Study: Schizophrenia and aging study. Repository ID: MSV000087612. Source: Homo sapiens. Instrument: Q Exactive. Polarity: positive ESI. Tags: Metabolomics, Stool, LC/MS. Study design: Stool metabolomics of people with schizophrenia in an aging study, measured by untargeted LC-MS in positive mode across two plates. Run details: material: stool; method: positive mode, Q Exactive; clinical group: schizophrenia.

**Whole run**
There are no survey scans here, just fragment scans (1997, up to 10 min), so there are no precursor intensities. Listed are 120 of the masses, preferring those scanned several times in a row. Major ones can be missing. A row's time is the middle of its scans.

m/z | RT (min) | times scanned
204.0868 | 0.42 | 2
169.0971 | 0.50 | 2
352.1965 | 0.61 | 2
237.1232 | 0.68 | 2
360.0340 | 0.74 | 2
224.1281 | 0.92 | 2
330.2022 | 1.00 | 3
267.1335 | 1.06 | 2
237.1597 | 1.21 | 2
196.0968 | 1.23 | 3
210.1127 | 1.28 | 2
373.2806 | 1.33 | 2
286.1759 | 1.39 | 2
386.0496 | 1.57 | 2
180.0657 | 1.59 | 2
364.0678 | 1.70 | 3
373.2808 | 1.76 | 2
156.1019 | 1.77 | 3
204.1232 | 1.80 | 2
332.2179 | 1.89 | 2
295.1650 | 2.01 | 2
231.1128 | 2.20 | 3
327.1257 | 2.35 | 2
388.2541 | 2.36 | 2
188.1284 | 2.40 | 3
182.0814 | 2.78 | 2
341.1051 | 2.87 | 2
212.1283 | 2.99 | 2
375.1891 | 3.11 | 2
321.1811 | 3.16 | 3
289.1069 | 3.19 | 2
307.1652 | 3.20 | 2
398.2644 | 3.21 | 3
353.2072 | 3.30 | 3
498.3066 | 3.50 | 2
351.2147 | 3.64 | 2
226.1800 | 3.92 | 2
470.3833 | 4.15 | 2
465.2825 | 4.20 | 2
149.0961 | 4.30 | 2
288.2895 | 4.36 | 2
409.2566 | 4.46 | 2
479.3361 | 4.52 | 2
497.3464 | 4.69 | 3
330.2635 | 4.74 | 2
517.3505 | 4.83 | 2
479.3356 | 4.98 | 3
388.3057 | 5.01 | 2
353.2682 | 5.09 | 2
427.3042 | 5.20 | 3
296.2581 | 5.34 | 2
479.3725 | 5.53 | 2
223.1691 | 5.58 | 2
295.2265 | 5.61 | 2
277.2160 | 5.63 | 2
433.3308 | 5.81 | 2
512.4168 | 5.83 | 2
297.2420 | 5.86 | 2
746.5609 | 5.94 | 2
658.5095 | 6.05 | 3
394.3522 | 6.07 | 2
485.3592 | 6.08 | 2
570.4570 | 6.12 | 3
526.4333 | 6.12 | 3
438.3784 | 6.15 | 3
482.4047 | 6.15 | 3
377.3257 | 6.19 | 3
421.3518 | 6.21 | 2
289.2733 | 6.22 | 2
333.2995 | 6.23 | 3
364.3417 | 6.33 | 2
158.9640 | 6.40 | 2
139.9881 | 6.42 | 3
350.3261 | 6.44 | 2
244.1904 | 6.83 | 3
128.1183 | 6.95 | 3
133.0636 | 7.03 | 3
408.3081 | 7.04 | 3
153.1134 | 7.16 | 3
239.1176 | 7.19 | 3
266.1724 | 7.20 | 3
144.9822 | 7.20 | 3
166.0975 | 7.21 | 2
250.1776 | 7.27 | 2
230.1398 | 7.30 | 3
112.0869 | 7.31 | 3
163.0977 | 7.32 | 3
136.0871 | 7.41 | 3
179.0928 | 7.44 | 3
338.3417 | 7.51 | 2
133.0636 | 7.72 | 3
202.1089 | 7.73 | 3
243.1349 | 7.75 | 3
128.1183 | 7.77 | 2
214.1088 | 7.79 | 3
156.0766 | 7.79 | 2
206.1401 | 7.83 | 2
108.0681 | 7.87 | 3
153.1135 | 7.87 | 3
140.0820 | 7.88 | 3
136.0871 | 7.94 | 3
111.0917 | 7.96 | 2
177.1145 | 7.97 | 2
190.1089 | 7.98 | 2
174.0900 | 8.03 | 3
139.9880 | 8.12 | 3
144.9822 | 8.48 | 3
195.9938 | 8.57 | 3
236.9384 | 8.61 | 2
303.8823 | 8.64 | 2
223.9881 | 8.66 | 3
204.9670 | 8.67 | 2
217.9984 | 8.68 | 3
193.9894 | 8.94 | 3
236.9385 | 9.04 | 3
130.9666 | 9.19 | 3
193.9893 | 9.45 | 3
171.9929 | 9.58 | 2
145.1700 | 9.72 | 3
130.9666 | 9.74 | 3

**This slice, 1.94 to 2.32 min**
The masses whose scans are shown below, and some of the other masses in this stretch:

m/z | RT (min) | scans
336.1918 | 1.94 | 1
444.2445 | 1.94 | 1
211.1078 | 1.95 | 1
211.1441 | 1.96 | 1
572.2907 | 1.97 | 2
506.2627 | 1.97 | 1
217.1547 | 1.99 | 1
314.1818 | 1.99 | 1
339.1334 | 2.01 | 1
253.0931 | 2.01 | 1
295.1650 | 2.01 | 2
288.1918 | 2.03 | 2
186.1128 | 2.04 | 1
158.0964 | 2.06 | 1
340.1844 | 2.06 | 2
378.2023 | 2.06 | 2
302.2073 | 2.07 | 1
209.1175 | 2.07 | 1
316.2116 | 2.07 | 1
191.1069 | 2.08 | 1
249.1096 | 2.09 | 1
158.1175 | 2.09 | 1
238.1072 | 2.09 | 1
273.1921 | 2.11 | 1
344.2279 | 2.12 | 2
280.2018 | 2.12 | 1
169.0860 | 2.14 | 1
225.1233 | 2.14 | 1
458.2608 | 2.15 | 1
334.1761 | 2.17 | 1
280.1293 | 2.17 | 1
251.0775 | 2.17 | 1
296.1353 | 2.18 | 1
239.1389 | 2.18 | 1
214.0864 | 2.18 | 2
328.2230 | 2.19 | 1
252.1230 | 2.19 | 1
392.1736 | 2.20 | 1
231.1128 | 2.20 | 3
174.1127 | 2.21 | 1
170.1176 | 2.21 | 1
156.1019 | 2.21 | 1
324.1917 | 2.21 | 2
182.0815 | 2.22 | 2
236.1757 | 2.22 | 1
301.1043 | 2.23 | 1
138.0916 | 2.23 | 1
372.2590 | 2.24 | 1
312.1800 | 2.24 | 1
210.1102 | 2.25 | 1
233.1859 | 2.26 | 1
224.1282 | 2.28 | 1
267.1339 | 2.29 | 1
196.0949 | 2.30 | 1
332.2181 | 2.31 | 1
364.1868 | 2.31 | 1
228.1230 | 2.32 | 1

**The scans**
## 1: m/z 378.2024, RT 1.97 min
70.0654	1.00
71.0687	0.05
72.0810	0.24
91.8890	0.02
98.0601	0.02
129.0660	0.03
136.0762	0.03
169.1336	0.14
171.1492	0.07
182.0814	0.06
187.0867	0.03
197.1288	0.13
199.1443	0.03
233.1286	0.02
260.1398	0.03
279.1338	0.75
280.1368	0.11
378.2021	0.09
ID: Tentatively Val-Pro-Tyr, CC(C)C(N)C(=O)N1CCCC1C(=O)NC(Cc1ccc(O)cc1)C(=O)O or a related isomer (C19H27N3O5, [M+H]+). (p = 0.66). Class: Carboxylic acids and derivatives.
Assigned peaks: 70.0654 C4H8N+; 72.0810 C4H10N+; 169.1336 C9H17N2O+; 171.1492 C9H19N2O+; 182.0814 C9H12NO3+; 197.1288 C10H17N2O2+; 279.1338 C14H19N2O4+ (C5H9NO lost); 378.2021 precursor

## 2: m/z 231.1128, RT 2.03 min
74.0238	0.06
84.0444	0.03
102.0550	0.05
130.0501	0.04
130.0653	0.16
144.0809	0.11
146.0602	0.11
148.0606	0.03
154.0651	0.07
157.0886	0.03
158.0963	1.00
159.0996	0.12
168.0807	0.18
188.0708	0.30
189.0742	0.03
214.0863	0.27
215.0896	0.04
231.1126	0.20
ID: [M+H]+ of Tetrahydroharman-3-carboxylic acid (C13H14N2O2); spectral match. CC1NC(C(=O)O)Cc2c1[nH]c1ccccc21. Belongs to Harmala alkaloids.
Assigned peaks: 74.0238 C2H4NO2+; 102.0550 C4H8NO2+; 130.0653 C9H8N+ indolylmethyl (quinolinium); 144.0809 C10H10N+ (C3H5NO2 lost); 146.0602 C9H8NO+ (C4H7NO lost); 154.0651 C11H8N+ (C2H7NO2 lost); 158.0963 C11H12N+ (C2H3NO2 lost); 168.0807 C12H10N+ (CH5NO2 lost); 188.0708 C11H10NO2+ (C2H5N lost); 214.0863 C13H12NO2+ (NH3 lost); 231.1126 precursor

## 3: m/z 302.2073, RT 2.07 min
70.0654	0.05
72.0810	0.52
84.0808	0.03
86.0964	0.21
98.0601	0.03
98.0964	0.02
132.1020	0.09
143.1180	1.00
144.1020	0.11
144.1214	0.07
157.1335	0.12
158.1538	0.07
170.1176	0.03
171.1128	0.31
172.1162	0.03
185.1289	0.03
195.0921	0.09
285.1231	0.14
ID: Ion C14H28N3O4+, likely [M+H]+ of C14H27N3O4; structure open. (p = 0.97).
Candidates for C14H27N3O4 [M+H]+, with the chance of each: Ala-Val-Ile, CCC(C)C(NC(=O)C(NC(=O)C(C)N)C(C)C)C(=O)O: 0.17; Ala-Val-Leu, CC(C)CC(NC(=O)C(NC(=O)C(C)N)C(C)C)C(=O)O: 0.12; not listed: 0.71
Assigned peaks: 70.0654 C4H8N+; 72.0810 C4H10N+; 86.0964 C5H12N+; 132.1020 C6H14NO2+; 143.1180 C7H15N2O+; 144.1020 C7H14NO2+; 157.1335 C8H17N2O+; 158.1538 C9H20NO+; 171.1128 C8H15N2O2+

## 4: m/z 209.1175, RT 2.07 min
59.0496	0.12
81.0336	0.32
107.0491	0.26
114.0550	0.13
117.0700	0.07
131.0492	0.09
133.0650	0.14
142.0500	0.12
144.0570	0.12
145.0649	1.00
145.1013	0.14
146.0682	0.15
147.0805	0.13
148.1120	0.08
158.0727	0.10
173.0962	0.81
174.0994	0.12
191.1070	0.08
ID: Ion C12H17O3+, likely [M+H]+ of C12H16O3; structure open. (p = 0.85).
Assigned peaks: 59.0496 C3H7O+; 81.0336 C5H5O+; 107.0491 C7H7O+; 117.0700 C9H9+ (C3H8O3 lost); 131.0492 C9H7O+; 133.0650 C9H9O+ (C3H8O2 lost); 144.0570 C10H8O+•; 145.0649 C10H9O+; 145.1013 C11H13+ (CH2O2 + H2O lost); 147.0805 C10H11O+ (C2H6O2 lost); 173.0962 C12H13O+ (2 H2O lost); 191.1070 C12H15O2+ (H2O lost)

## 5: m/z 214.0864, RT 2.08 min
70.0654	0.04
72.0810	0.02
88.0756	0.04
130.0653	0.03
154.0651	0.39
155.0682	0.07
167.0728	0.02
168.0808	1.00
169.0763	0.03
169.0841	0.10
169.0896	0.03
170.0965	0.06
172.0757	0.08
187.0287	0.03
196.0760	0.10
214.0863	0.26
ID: Comes out with scan 2, and the two masses fit one molecule, C13H14N2O2, as [M+H]+ there and [M+H-NH3]+ here. So this ion is probably C13H12NO2+.
Assigned peaks: 154.0651 C11H8N+ (C2H4O2 lost); 168.0808 C12H10N+ (CH2O2 lost); 170.0965 C12H12N+ (CO2 lost); 172.0757 C11H10NO+ (C2H2O lost); 196.0760 C13H10NO+ (H2O lost); 214.0863 precursor

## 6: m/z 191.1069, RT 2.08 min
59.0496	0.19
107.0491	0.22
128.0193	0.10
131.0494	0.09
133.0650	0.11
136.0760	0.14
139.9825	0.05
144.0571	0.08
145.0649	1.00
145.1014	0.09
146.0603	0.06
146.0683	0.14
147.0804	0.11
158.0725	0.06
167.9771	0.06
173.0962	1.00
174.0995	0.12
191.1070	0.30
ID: Elutes with scan 4, and the two masses fit one molecule, C12H16O3, as [M+H]+ there and [M+H-H2O]+ here. That would make the ion C12H15O2+.
Assigned peaks: 59.0496 C3H7O+; 107.0491 C7H7O+ (C5H8O lost); 131.0494 C9H7O+ (C3H8O lost); 133.0650 C9H9O+ (C3H6O lost); 145.0649 C10H9O+ (C2H6O lost); 145.1014 C11H13+ (CH2O2 lost); 147.0804 C10H11O+ (C2H4O lost); 173.0962 C12H13O+ (H2O lost); 191.1070 precursor

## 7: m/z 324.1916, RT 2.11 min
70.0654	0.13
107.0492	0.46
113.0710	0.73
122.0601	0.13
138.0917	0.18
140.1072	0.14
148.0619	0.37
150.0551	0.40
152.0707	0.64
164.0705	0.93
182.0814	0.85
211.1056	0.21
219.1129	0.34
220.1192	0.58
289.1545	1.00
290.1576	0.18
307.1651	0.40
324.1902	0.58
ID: Ion C16H26N3O4+, likely [M+H]+ of C16H25N3O4; structure open. (p = 0.77).
Assigned peaks: 70.0654 C4H8N+; 107.0492 C7H7O+; 113.0710 C5H9N2O+; 122.0601 C7H8NO+; 138.0917 C8H12NO+; 140.1072 C8H14NO+; 150.0551 C8H8NO2+; 152.0707 C8H10NO2+; 164.0705 C9H10NO2+; 182.0814 C9H12NO3+; 219.1129 C12H15N2O2+; 289.1545 C16H21N2O3+ (H2O + NH3 lost); 307.1651 C16H23N2O4+ (NH3 lost); 324.1902 precursor

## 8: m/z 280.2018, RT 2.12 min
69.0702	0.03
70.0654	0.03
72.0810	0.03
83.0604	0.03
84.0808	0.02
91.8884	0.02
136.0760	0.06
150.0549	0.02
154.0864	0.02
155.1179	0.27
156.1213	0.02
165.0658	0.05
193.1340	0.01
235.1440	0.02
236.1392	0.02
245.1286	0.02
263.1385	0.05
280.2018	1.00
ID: Best ion formula, uncertain: C15H26N3O2+. (p = 0.53).
Assigned peaks: 69.0702 C5H9+; 70.0654 C4H8N+; 72.0810 C4H10N+; 83.0604 C4H7N2+; 84.0808 C5H10N+; 136.0760 C8H10NO+; 150.0549 C8H8NO2+; 154.0864 C8H12NO2+; 155.1179 C8H15N2O+; 165.0658 C8H9N2O2+; 193.1340 C11H17N2O+ (C4H9NO lost); 235.1440 C13H19N2O2+ (C2H7N lost); 236.1392 C12H18N3O2+ (C3H8 lost); 280.2018 precursor

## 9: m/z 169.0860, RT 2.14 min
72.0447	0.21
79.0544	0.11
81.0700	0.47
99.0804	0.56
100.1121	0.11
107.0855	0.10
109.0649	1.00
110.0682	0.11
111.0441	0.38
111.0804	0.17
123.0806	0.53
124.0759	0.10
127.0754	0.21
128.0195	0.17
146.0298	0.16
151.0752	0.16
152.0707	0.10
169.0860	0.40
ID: Ion formula C9H13O3+; adduct and structure open. (p = 1.00).
Assigned peaks: 79.0544 C6H7+ (C3H6O3 lost); 81.0700 C6H9+ (C3H4O3 lost); 99.0804 C6H11O+ (C3H2O2 lost); 107.0855 C8H11+ (CH2O3 lost); 109.0649 C7H9O+ (C2H4O2 lost); 111.0441 C6H7O2+ (C3H6O lost); 111.0804 C7H11O+ (C2H2O2 lost); 123.0806 C8H11O+ (CH2O2 lost); 127.0754 C7H11O2+ (C2H2O lost); 151.0752 C9H11O2+ (H2O lost); 169.0860 precursor

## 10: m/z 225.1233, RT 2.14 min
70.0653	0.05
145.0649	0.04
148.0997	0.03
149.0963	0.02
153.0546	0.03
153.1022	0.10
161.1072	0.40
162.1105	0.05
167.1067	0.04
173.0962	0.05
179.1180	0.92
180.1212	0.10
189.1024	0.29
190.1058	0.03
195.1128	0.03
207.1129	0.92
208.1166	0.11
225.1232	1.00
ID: Ion C11H17N2O3+, likely [M+H]+ of C11H16N2O3; structure open. (p = 0.96).
Assigned peaks: 70.0653 C4H8N+; 145.0649 C10H9O+; 153.1022 C8H13N2O+ (C3H4O2 lost); 161.1072 C10H13N2+ (CH2O2 + H2O lost); 167.1067 C10H15O2+ (CH2N2O lost); 179.1180 C10H15N2O+ (CH2O2 lost); 189.1024 C11H13N2O+ (2 H2O lost); 207.1129 C11H15N2O2+ (H2O lost); 225.1232 precursor

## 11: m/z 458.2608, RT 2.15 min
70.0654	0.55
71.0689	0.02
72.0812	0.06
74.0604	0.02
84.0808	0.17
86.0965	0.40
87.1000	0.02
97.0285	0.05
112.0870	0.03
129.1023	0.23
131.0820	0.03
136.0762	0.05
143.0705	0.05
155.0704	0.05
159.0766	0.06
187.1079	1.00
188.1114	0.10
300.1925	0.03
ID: Ion formula C20H36N5O7+; adduct and structure open. (p = 0.92).
Assigned peaks: 70.0654 C4H8N+; 72.0812 C4H10N+; 84.0808 C5H10N+; 86.0965 C5H12N+; 97.0285 C5H5O2+; 129.1023 C6H13N2O+; 136.0762 C8H10NO+; 143.0705 C7H11O3+; 155.0704 C8H11O3+; 159.0766 C6H11N2O3+; 187.1079 C8H15N2O3+

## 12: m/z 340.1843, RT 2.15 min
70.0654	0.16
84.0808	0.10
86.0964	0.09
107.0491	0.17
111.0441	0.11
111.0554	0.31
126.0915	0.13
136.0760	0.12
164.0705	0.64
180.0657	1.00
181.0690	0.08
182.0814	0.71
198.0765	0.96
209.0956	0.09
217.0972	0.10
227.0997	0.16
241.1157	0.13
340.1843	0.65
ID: Ion C14H27N3NaO5+, likely [M+Na]+ of C14H27N3O5; structure open. (p = 0.82). Class: Carboxylic acids and derivatives. This ion alone may not settle the call.
Assigned peaks: 70.0654 C4H8N+; 84.0808 C5H10N+; 86.0964 C5H12N+; 107.0491 C7H7O+; 111.0441 C6H7O2+; 111.0554 C5H7N2O+; 126.0915 C7H12NO+; 136.0760 C8H10NO+; 164.0705 C9H10NO2+; 180.0657 C9H10NO3+; 182.0814 C9H12NO3+; 198.0765 C9H12NO4+; 217.0972 C12H13N2O2+; 227.0997 C8H16N2NaO4+; 241.1157 C9H18N2NaO4+ (C5H9NO lost); 340.1843 precursor

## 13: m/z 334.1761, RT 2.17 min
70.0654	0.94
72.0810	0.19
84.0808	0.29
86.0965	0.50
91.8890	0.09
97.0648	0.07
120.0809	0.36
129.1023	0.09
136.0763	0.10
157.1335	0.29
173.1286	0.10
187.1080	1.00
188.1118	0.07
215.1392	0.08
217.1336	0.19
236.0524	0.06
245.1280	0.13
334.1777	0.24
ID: Best ion formula, uncertain: C17H24N3O4+. (p = 0.66).
Assigned peaks: 70.0654 C4H8N+; 72.0810 C4H10N+; 84.0808 C5H10N+; 86.0965 C5H12N+; 97.0648 C6H9O+; 120.0809 C8H10N+; 129.1023 C6H13N2O+; 136.0763 C8H10NO+; 157.1335 C8H17N2O+; 173.1286 C8H17N2O2+; 187.1080 C8H15N2O3+; 215.1392 C10H19N2O3+; 217.1336 C13H17N2O+; 245.1280 C14H17N2O2+ (C3H7NO2 lost); 334.1777 precursor

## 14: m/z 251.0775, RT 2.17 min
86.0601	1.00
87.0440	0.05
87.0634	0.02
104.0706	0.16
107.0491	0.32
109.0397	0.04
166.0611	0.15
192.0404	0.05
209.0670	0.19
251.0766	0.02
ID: Best ion formula, uncertain: C10H11N4O4+. (p = 0.66).
Assigned peaks: 86.0601 C4H8NO+; 87.0440 C4H7O2+; 107.0491 C7H7O+; 109.0397 C5H5N2O+; 166.0611 C7H8N3O2+ (C3H3NO2 lost); 192.0404 C8H6N3O3+ (C2H5NO lost); 209.0670 C8H9N4O3+ (C2H2O lost); 251.0766 precursor

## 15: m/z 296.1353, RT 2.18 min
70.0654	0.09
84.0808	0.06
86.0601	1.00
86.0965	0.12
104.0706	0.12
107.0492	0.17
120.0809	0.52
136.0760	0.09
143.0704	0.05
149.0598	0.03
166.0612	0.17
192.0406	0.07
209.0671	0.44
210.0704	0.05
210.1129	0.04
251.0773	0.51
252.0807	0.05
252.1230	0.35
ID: Best ion formula, uncertain: C12H18N5O4+. (p = 0.66).
Candidates for C12H17N5O4 [M+H]+, with the chance of each: nifurpipone, CN1CCN(CC(=O)NN=Cc2ccc([N+](=O)[O-])o2)CC1: 0.25; not listed: 0.75
Assigned peaks: 70.0654 C4H8N+; 84.0808 C5H10N+; 86.0601 C4H8NO+; 86.0965 C5H12N+; 104.0706 C4H10NO2+; 107.0492 C7H7O+; 120.0809 C8H10N+; 136.0760 C8H10NO+; 143.0704 C7H11O3+; 166.0612 C7H8N3O2+; 192.0406 C8H6N3O3+; 209.0671 C8H9N4O3+ (C4H9NO lost); 251.0773 C10H11N4O4+ (C2H7N lost)

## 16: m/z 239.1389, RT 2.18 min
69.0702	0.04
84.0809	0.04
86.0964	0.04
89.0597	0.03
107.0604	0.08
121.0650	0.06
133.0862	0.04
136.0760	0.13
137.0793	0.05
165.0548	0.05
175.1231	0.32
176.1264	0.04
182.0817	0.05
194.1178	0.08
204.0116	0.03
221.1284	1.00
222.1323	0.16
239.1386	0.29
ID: Ion C12H19N2O3+, likely [M+H]+ of C12H18N2O3; structure open. (p = 0.80).
Assigned peaks: 86.0964 C5H12N+; 107.0604 C6H7N2+; 121.0650 C8H9O+; 136.0760 C8H10NO+; 165.0548 C9H9O3+ (C3H10N2 lost); 175.1231 C11H15N2+ (CH2O2 + H2O lost); 182.0817 C9H12NO3+ (C3H7N lost); 194.1178 C11H16NO2+ (CH3NO lost); 221.1284 C12H17N2O2+ (H2O lost); 239.1386 precursor

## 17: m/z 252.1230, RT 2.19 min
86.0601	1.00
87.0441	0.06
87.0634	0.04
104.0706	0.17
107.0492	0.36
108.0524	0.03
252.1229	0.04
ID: Ion C13H18NO4+, likely [M+H]+ of C13H17NO4; structure open. (p = 0.98). Class: Carboxylic acids and derivatives.
Candidates for C13H17NO4 [M+H]+, with the chance of each: O=C(O)CCCNC(=O)CCc1ccc(O)cc1 (in silico): 0.21; not listed: 0.79
Assigned peaks: 86.0601 C4H8NO+; 87.0441 C4H7O2+; 104.0706 C4H10NO2+; 107.0492 C7H7O+; 252.1229 precursor

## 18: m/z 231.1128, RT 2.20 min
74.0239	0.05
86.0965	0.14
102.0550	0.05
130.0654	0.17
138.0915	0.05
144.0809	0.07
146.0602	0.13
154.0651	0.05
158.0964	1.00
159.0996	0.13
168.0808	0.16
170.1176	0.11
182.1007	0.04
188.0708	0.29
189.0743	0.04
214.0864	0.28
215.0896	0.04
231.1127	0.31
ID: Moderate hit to Tetrahydroharman-3-carboxylic acid, CC1NC(C(=O)O)Cc2c1[nH]c1ccccc21; C13H14N2O2 as [M+H]+. The formula is firmer than the structure. Compound class: Alkaloids and derivatives > Harmala alkaloids.
Assigned peaks: 74.0239 C2H4NO2+; 102.0550 C4H8NO2+; 130.0654 C9H8N+; 144.0809 C10H10N+ (C3H5NO2 lost); 146.0602 C9H8NO+ (C4H7NO lost); 154.0651 C11H8N+ (C2H7NO2 lost); 158.0964 C11H12N+ (C2H3NO2 lost); 168.0808 C12H10N+ (CH5NO2 lost); 188.0708 C11H10NO2+ (C2H5N lost); 214.0864 C13H12NO2+ (NH3 lost); 231.1127 precursor

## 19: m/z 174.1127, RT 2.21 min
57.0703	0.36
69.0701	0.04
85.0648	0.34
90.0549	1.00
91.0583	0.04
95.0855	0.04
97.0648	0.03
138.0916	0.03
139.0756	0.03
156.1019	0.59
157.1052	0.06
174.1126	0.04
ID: Ion C8H16NO3+, likely [M+H]+ of C8H15NO3; structure open. (p = 0.97). Class: Carboxylic acids and derivatives.
Candidates for C8H15NO3 [M+H]+, with the chance of each: isovalerylalanine, CC(C)CC(=O)NC(C)C(=O)O: 0.12; 2-(pentanoylamino)propanoic acid, CCCCC(=O)NC(C)C(=O)O (in silico): 0.03; not listed: 0.85
Assigned peaks: 57.0703 C4H9+; 85.0648 C5H9O+ (C3H7NO2 lost); 90.0549 C3H8NO2+ (C5H8O lost); 95.0855 C7H11+ (CH5NO3 lost); 156.1019 C8H14NO2+ (H2O lost); 174.1126 precursor

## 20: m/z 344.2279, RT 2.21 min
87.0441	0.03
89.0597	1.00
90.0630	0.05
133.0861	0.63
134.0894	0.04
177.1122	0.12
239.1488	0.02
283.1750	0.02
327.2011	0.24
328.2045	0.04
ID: heptaethylene glycol, OCCOCCOCCOCCOCCOCCOCCO; C14H30O8, [M+NH4]+. No standard was run. (p = 0.96). Class: Organooxygen compounds.
Candidates for C14H30O8 [M+NH4]+, with the chance of each: heptaethylene glycol, OCCOCCOCCOCCOCCOCCOCCO: 0.96; not listed: 0.04
Assigned peaks: 89.0597 C4H9O2+ (piece *CCOCCO); 133.0861 C6H13O3+ (piece *CCOCCOCCO); 177.1122 C8H17O4+ (piece *CCOCCOCCOCCO); 327.2011 C14H31O8+ (NH3 lost)

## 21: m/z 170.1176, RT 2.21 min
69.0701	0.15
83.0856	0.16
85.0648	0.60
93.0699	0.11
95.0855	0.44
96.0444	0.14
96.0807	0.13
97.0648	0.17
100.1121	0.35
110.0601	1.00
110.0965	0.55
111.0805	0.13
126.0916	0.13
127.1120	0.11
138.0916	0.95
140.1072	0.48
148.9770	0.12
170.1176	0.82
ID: Ion formula C9H16NO2+; adduct and structure open. (p = 1.00).
Assigned peaks: 69.0701 C5H9+; 83.0856 C6H11+ (C3H5NO2 lost); 85.0648 C5H9O+ (C4H7NO lost); 93.0699 C7H9+ (C2H7NO2 lost); 95.0855 C7H11+ (C2H5NO2 lost); 96.0444 C5H6NO+ (C4H10O lost); 96.0807 C6H10N+ (C3H6O2 lost); 97.0648 C6H9O+ (C3H7NO lost); 100.1121 C6H14N+ (C3H2O2 lost); 110.0601 C6H8NO+ (C3H8O lost); 110.0965 C7H12N+ (C2H4O2 lost); 111.0805 C7H11O+ (C2H5NO lost); 126.0916 C7H12NO+ (C2H4O lost); 127.1120 C8H15O+ (HNCO lost); 138.0916 C8H12NO+ (CH4O lost); 140.1072 C8H14NO+ (CH2O lost); 170.1176 precursor

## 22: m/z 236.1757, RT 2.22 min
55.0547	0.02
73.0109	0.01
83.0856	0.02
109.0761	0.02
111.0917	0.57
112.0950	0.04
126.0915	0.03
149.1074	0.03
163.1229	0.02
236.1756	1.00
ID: Ion formula C13H22N3O+; adduct and structure open. (p = 0.99).
Assigned peaks: 111.0917 C6H11N2+; 126.0915 C7H12NO+; 149.1074 C9H13N2+ (C4H9NO lost); 236.1756 precursor

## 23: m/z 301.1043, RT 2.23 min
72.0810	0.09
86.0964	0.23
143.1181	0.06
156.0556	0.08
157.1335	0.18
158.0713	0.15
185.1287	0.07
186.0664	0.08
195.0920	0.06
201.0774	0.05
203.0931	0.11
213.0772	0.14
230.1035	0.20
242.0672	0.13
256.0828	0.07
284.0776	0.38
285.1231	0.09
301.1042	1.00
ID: Best ion formula, uncertain: C13H13N6O3+. (p = 0.55).
Assigned peaks: 156.0556 C9H6N3+; 158.0713 C9H8N3+; 186.0664 C10H8N3O+; 201.0774 C10H9N4O+; 203.0931 C10H11N4O+ (C3H2N2O2 lost); 213.0772 C11H9N4O+ (C2H4N2O2 lost); 230.1035 C11H12N5O+ (C2HNO2 lost); 242.0672 C11H8N5O2+ (C2H5NO lost); 256.0828 C12H10N5O2+ (CH3NO lost); 284.0776 C13H10N5O3+ (NH3 lost); 301.1042 precursor

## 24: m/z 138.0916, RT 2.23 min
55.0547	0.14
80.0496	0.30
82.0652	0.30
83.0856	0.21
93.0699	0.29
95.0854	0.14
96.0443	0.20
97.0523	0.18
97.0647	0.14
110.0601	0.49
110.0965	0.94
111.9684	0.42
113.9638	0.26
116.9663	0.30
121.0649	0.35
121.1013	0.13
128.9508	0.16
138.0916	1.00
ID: Ion formula C8H12NO+; adduct and structure open. May be an in-source fragment. (p = 0.98).
Assigned peaks: 55.0547 C4H7+ (C4H5NO lost); 80.0496 C5H6N+ (C3H6O lost); 82.0652 C5H8N+ (C3H4O lost); 83.0856 C6H11+ (C2HNO lost); 93.0699 C7H9+ (CH3NO lost); 95.0854 C7H11+ (HNCO lost); 96.0443 C5H6NO+ (C3H6 lost); 97.0647 C6H9O+ (C2H3N lost); 110.0601 C6H8NO+ (C2H4 lost); 110.0965 C7H12N+ (CO lost); 121.0649 C8H9O+ (NH3 lost); 138.0916 precursor

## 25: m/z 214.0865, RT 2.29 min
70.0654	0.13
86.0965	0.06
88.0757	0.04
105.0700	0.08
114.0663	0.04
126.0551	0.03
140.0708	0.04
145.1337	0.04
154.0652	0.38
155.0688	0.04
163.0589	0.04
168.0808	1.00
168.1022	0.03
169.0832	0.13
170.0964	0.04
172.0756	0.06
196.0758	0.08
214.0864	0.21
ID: This mass peaks at the same time as that of scan 2, and together they fit one molecule, C13H14N2O2, as [M+H]+ there and [M+H-NH3]+ here. That would make the ion C13H12NO2+.
Assigned peaks: 105.0700 C8H9+; 154.0652 C11H8N+ (C2H4O2 lost); 168.0808 C12H10N+ (CH2O2 lost); 172.0756 C11H10NO+ (C2H2O lost); 196.0758 C13H10NO+ (H2O lost); 214.0864 precursor

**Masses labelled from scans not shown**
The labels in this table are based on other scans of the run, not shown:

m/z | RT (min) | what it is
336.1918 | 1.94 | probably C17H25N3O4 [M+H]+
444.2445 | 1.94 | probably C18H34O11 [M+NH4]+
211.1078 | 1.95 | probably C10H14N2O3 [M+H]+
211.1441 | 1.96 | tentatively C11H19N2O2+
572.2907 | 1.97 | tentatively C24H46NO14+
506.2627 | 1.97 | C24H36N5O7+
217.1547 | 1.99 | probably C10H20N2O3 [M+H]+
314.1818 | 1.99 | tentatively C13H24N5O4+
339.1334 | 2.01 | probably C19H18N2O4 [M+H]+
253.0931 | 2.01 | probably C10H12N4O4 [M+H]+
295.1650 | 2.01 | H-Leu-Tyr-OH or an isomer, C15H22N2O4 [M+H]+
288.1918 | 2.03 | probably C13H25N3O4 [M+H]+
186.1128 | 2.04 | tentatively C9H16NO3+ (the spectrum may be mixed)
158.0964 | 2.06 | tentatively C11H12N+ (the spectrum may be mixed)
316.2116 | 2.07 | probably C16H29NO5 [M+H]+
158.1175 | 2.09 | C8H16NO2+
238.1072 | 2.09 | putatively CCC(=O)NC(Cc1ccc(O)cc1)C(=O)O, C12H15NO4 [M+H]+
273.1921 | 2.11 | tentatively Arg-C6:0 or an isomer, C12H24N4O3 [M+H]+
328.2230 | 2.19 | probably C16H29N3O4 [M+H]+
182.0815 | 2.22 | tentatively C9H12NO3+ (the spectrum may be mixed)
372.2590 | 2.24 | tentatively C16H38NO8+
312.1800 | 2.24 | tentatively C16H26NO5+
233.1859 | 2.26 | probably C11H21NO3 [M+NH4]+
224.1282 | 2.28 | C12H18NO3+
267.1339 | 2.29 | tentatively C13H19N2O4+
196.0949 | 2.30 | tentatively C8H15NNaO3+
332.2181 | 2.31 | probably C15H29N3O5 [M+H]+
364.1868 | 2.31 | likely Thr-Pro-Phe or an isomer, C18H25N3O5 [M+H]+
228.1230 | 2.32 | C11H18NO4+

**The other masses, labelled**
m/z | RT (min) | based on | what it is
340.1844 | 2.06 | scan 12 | probably C14H27N3O5 [M+Na]+
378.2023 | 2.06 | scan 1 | tentatively Val-Pro-Tyr or an isomer, C19H27N3O5 [M+H]+
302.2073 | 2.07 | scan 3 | probably C14H27N3O4 [M+H]+
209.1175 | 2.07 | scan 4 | probably C12H16O3 [M+H]+
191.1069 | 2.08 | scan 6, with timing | probably [M+H-H2O]+ of the molecule that gives 209.1175 (C12H16O3)
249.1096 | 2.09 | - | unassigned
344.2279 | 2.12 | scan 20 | heptaethylene glycol, C14H30O8 [M+NH4]+, usually a lab contaminant
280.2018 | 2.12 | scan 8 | tentatively C15H26N3O2+
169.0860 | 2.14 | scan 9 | C9H13O3+
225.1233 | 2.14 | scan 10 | probably C11H16N2O3 [M+H]+
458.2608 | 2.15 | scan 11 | C20H36N5O7+
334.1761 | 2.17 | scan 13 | tentatively C17H24N3O4+
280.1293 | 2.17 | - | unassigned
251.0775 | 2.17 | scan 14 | tentatively C10H11N4O4+
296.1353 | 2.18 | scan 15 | tentatively C12H18N5O4+
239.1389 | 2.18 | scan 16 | probably C12H18N2O3 [M+H]+
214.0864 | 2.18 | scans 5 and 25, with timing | probably [M+H-NH3]+ of the molecule that gives 231.1128 (putatively Tetrahydroharman-3-carboxylic acid)
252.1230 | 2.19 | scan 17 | probably C13H17NO4 [M+H]+
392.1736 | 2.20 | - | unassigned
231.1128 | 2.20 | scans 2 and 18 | putatively Tetrahydroharman-3-carboxylic acid, C13H14N2O2 [M+H]+
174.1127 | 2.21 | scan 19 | probably C8H15NO3 [M+H]+
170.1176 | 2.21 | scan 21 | C9H16NO2+
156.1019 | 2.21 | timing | probably [M+H-H2O]+ of the molecule that gives 174.1127 (C8H15NO3)
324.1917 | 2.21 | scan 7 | probably C16H25N3O4 [M+H]+
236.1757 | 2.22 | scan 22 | C13H22N3O+
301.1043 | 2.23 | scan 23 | tentatively C13H13N6O3+
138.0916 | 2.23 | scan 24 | probably C8H12NO+
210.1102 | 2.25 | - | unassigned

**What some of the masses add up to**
- At 2.07 min, 2 masses probably come from one molecule, C12H16O3: 209.1175 [M+H]+ and 191.1069 [M+H-H2O]+.
- At 2.20 min, 2 masses probably come from one molecule, putatively Tetrahydroharman-3-carboxylic acid (C13H14N2O2): 231.1128 [M+H]+ and 214.0864 [M+H-NH3]+.
- At 2.21 min, 2 masses probably come from one molecule, C8H15NO3: 174.1127 [M+H]+ and 156.1019 [M+H-H2O]+.